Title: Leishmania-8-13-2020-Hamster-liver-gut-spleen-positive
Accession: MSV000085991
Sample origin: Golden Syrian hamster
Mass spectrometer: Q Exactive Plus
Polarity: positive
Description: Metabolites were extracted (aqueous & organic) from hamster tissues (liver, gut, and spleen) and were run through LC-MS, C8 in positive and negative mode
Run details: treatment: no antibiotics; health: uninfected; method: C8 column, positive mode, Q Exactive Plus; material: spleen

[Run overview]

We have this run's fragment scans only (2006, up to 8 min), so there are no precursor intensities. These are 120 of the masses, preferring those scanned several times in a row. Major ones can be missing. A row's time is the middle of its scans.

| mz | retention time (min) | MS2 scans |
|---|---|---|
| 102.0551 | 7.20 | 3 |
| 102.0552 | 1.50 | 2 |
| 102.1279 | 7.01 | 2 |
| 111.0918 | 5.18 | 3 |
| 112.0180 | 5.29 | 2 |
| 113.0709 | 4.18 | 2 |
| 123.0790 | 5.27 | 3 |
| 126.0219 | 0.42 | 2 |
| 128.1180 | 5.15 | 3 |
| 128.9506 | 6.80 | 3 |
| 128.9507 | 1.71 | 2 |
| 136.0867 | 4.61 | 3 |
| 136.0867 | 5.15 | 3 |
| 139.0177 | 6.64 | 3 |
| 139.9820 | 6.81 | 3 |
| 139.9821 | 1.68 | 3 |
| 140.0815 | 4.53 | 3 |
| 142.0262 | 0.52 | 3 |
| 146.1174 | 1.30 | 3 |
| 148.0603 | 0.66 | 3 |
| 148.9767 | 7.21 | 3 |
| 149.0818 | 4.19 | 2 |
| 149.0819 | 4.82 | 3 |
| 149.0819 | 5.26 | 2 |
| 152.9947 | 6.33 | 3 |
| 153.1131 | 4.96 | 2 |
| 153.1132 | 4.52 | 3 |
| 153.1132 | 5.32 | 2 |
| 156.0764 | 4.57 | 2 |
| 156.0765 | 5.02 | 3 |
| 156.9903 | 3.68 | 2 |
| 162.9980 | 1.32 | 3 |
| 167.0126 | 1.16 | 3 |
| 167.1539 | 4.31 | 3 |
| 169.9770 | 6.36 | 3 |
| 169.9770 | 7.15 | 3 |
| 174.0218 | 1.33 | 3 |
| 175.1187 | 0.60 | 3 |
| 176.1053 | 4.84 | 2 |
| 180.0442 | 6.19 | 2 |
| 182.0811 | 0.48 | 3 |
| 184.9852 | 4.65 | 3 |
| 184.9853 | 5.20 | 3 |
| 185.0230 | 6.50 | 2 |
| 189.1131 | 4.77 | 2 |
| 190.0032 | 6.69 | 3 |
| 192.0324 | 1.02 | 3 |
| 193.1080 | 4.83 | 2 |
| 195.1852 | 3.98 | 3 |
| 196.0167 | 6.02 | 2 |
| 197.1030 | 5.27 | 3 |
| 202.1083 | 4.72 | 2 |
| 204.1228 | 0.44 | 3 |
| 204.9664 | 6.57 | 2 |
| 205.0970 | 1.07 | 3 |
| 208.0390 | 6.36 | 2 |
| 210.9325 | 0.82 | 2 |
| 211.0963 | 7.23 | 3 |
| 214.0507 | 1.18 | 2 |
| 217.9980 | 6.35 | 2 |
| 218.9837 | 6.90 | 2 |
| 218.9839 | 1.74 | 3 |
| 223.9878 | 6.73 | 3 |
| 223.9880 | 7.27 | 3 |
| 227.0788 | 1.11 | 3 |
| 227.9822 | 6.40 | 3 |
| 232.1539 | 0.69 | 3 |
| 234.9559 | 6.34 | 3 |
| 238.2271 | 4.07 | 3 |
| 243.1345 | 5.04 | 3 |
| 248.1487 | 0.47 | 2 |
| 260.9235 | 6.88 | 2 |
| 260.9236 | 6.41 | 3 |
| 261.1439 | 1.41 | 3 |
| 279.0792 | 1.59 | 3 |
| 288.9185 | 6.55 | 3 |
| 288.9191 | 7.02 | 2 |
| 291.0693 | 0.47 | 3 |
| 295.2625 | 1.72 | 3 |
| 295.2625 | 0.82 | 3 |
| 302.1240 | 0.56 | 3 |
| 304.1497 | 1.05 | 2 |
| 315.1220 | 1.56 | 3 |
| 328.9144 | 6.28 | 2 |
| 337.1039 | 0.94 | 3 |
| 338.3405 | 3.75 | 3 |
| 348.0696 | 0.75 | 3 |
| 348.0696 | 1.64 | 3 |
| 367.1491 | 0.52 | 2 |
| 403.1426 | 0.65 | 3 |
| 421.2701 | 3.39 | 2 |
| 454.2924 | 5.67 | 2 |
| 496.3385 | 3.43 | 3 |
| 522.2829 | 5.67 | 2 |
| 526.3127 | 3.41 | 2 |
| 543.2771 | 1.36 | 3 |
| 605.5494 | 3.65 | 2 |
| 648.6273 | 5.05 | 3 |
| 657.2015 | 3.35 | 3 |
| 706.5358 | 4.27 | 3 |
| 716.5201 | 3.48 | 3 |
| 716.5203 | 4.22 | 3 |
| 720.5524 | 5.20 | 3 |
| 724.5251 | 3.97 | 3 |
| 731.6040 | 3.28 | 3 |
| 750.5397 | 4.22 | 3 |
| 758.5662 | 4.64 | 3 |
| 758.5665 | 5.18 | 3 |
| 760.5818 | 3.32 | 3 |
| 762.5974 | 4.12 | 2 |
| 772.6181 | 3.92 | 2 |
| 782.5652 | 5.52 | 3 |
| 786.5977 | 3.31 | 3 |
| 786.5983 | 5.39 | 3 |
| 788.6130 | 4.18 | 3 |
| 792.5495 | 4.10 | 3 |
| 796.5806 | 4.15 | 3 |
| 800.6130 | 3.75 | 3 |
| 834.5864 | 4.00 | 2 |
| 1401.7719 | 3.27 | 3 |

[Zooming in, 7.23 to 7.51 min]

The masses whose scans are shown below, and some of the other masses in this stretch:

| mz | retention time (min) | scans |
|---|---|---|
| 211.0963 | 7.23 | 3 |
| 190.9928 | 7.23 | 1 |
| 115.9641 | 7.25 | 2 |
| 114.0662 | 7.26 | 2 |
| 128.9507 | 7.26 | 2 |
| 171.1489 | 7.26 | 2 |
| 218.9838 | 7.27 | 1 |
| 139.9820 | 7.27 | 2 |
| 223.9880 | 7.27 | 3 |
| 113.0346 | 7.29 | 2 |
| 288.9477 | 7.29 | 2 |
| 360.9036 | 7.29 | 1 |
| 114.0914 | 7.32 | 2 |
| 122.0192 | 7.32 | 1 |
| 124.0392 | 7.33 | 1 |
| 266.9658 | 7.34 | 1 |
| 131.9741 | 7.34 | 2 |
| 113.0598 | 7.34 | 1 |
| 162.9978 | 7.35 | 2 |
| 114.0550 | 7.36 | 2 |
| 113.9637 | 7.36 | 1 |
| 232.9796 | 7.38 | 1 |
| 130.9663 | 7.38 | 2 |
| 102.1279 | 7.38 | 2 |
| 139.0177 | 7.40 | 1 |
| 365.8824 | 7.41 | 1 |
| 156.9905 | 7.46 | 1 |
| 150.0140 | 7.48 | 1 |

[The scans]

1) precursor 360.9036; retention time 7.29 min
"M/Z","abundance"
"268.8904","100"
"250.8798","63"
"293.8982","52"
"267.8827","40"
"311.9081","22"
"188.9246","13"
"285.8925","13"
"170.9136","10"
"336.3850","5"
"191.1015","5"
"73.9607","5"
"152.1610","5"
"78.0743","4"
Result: Likely inorganic or metal-containing ion.

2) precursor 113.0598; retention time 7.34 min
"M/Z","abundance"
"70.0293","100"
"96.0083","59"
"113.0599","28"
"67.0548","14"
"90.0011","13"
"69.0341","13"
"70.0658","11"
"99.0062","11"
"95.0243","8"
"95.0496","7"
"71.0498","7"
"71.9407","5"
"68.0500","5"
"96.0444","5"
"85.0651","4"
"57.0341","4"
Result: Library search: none. No formula scored well. Precursor loses CH2O2 to 67.0548. Low-mass fragments fit 95.0496 C6H7O+, 71.0498 C4H7O+, 70.0293 C3H4NO+, 69.0341 C4H5O+, 67.0548 C5H7+.

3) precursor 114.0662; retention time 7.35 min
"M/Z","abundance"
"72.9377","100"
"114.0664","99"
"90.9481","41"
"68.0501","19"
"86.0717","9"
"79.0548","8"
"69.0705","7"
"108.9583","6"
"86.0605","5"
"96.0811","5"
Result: Ion formula probably C4H8N3O+.

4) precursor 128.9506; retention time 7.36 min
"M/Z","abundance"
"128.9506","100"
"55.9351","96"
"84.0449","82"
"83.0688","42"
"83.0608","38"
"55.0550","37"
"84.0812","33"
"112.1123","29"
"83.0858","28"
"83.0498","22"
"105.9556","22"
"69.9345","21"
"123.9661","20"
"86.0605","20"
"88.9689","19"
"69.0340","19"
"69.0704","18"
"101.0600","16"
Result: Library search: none. No formula scored well.

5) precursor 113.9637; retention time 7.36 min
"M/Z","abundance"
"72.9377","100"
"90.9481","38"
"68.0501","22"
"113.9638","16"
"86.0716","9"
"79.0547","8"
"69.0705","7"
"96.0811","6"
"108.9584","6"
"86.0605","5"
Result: Probably not a sample metabolite as such: iron adduct ion, FeC2H4NO+.

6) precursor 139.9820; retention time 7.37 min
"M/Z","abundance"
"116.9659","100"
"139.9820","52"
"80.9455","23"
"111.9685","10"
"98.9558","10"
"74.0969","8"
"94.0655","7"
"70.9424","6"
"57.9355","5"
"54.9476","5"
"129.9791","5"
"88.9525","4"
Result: Likely inorganic or metal-containing ion.

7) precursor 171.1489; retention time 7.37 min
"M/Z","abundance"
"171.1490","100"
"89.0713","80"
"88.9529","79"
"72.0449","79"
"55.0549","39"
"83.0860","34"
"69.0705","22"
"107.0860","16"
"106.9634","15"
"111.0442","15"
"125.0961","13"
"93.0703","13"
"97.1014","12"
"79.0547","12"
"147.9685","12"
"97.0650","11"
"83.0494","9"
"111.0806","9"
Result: Ion C9H19N2O+, likely [M+H]+ of C9H18N2O; structure open.
Ranked candidates for C9H18N2O [M+H]+:
3-Cyclohexyl-1,1-dimethylurea, CN(C)C(=O)NC1CCCCC1: 0.34
something else: 0.66
Fragment ions:
171.1490 precursor
125.0961 C8H13O+ (loss of CH6N2)
111.0806 C7H11O+ (loss of C2H8N2)
107.0860 C8H11+
97.1014 C7H13+ (loss of C2H6N2O)
97.0650 C6H9O+ (loss of C3H10N2)
93.0703 C7H9+
89.0713 C3H9N2O+ (loss of C6H10)
83.0860 C6H11+ (loss of C3H8N2O)
83.0494 C5H7O+ (loss of C4H12N2)
79.0547 C6H7+
72.0449 C3H6NO+ (loss of C6H13N)
69.0705 C5H9+
55.0549 C4H7+

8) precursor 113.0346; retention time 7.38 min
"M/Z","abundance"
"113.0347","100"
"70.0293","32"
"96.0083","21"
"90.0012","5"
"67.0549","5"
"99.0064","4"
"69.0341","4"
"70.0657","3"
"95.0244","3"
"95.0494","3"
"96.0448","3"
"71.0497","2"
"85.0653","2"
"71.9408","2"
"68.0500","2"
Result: Likely Uracil, O=c1cc[nH]c(=O)[nH]1 (C4H4N2O2, [M+H]+). Class: Diazines.
Ranked candidates for C4H4N2O2 [M+H]+:
Uracil, O=c1cc[nH]c(=O)[nH]1: 0.80
something else: 0.20
Fragment ions:
113.0347 precursor
96.0083 C4H2NO2+ (loss of NH3)
95.0244 C4H3N2O+ (loss of H2O)
70.0293 C3H4NO+ (loss of HNCO)

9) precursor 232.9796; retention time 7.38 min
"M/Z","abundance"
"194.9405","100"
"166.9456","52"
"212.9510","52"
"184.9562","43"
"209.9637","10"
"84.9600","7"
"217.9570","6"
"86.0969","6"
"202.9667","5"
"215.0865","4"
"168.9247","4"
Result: Likely inorganic or metal-containing ion.

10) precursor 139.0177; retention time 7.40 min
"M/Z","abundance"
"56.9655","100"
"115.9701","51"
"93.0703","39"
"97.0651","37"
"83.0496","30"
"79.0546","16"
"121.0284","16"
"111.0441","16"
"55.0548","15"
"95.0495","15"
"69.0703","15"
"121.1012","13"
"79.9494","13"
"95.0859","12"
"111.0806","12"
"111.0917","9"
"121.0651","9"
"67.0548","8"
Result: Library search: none. No formula scored well. Low-mass fragments fit 55.0548 C4H7+.

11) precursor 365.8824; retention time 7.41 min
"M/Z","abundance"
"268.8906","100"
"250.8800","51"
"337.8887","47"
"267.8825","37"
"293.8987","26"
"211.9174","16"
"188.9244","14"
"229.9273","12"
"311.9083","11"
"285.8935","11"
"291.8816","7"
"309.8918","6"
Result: Likely inorganic or metal-containing ion.

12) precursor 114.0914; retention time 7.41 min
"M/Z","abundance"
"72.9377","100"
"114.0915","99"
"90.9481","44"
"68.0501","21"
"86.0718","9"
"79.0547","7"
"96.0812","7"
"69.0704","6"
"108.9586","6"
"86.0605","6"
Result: Ion C6H12NO+, likely [M+H]+ of C6H11NO; structure open.

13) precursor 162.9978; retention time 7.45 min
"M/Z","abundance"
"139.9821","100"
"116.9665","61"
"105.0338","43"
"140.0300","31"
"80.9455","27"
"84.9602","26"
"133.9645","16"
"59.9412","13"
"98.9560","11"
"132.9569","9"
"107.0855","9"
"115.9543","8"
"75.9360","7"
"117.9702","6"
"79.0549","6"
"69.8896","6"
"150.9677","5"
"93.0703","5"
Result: Likely inorganic or metal-containing ion. A better scan would help confirm this.

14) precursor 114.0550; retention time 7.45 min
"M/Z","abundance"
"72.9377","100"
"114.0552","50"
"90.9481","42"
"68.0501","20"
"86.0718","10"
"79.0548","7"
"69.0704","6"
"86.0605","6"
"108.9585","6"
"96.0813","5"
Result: Ion C5H8NO2+, likely [M+H]+ of C5H7NO2; structure open.

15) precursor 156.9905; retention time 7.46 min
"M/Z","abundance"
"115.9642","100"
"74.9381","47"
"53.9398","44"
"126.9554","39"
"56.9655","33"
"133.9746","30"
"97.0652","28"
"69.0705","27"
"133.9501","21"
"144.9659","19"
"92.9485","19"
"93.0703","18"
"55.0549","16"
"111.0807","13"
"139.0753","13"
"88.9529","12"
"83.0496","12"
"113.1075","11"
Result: Likely inorganic or metal-containing ion.

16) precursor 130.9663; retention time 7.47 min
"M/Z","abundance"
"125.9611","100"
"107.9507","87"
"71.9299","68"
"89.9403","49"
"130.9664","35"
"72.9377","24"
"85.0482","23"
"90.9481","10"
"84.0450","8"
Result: Likely inorganic or metal-containing ion.

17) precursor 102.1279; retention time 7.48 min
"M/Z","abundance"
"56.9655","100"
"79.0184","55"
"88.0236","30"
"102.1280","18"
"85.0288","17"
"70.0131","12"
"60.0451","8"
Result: Ion formula probably C6H16N+. A better scan would help confirm this. Some main peaks are unassigned, so the spectrum may be mixed.

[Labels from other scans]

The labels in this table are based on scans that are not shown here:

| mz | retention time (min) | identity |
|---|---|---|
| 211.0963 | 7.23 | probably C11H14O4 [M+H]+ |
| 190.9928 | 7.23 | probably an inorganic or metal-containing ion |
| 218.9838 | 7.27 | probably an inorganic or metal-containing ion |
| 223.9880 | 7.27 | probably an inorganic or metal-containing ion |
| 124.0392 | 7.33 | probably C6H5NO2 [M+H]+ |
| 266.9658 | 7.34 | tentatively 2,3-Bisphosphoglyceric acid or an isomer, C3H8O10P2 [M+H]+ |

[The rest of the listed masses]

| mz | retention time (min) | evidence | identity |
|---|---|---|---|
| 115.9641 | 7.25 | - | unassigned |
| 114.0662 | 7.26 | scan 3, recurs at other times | tentatively C4H8N3O+ (perhaps background, or a peak's tail) |
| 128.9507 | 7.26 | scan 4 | unassigned |
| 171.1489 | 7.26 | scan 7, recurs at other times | probably C9H18N2O [M+H]+ (perhaps background, or a peak's tail) |
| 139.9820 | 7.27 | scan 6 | probably an inorganic or metal-containing ion |
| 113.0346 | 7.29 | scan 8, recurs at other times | likely Uracil, C4H4N2O2 [M+H]+ (perhaps background, or a peak's tail) |
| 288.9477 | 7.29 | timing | probably [M+Na]+ of the molecule that gives 266.9658 (tentatively 2,3-Bisphosphoglyceric acid or an isomer) |
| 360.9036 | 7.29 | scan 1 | probably an inorganic or metal-containing ion |
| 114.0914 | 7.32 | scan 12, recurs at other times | probably C6H11NO [M+H]+ (perhaps background, or a peak's tail) |
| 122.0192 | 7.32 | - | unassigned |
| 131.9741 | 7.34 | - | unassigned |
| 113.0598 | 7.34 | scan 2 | unassigned |
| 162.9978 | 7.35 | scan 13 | probably an inorganic or metal-containing ion |
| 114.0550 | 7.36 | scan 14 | probably C5H7NO2 [M+H]+ |
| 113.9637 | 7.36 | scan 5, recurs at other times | probably an iron adduct ion (perhaps background, or a peak's tail) |
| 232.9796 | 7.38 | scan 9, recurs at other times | probably an inorganic or metal-containing ion (perhaps background, or a peak's tail) |
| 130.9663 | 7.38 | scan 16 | probably an inorganic or metal-containing ion |
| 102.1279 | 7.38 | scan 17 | tentatively C6H16N+ (the spectrum may be mixed) |
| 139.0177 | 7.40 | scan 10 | unassigned |
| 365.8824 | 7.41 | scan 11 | probably an inorganic or metal-containing ion |
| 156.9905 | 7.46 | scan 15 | probably an inorganic or metal-containing ion |
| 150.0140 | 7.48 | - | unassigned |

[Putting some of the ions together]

- At 7.34 min, 2 masses probably come from one molecule, tentatively 2,3-Bisphosphoglyceric acid or an isomer (C3H8O10P2): 266.9658 [M+H]+ and 288.9477 [M+Na]+.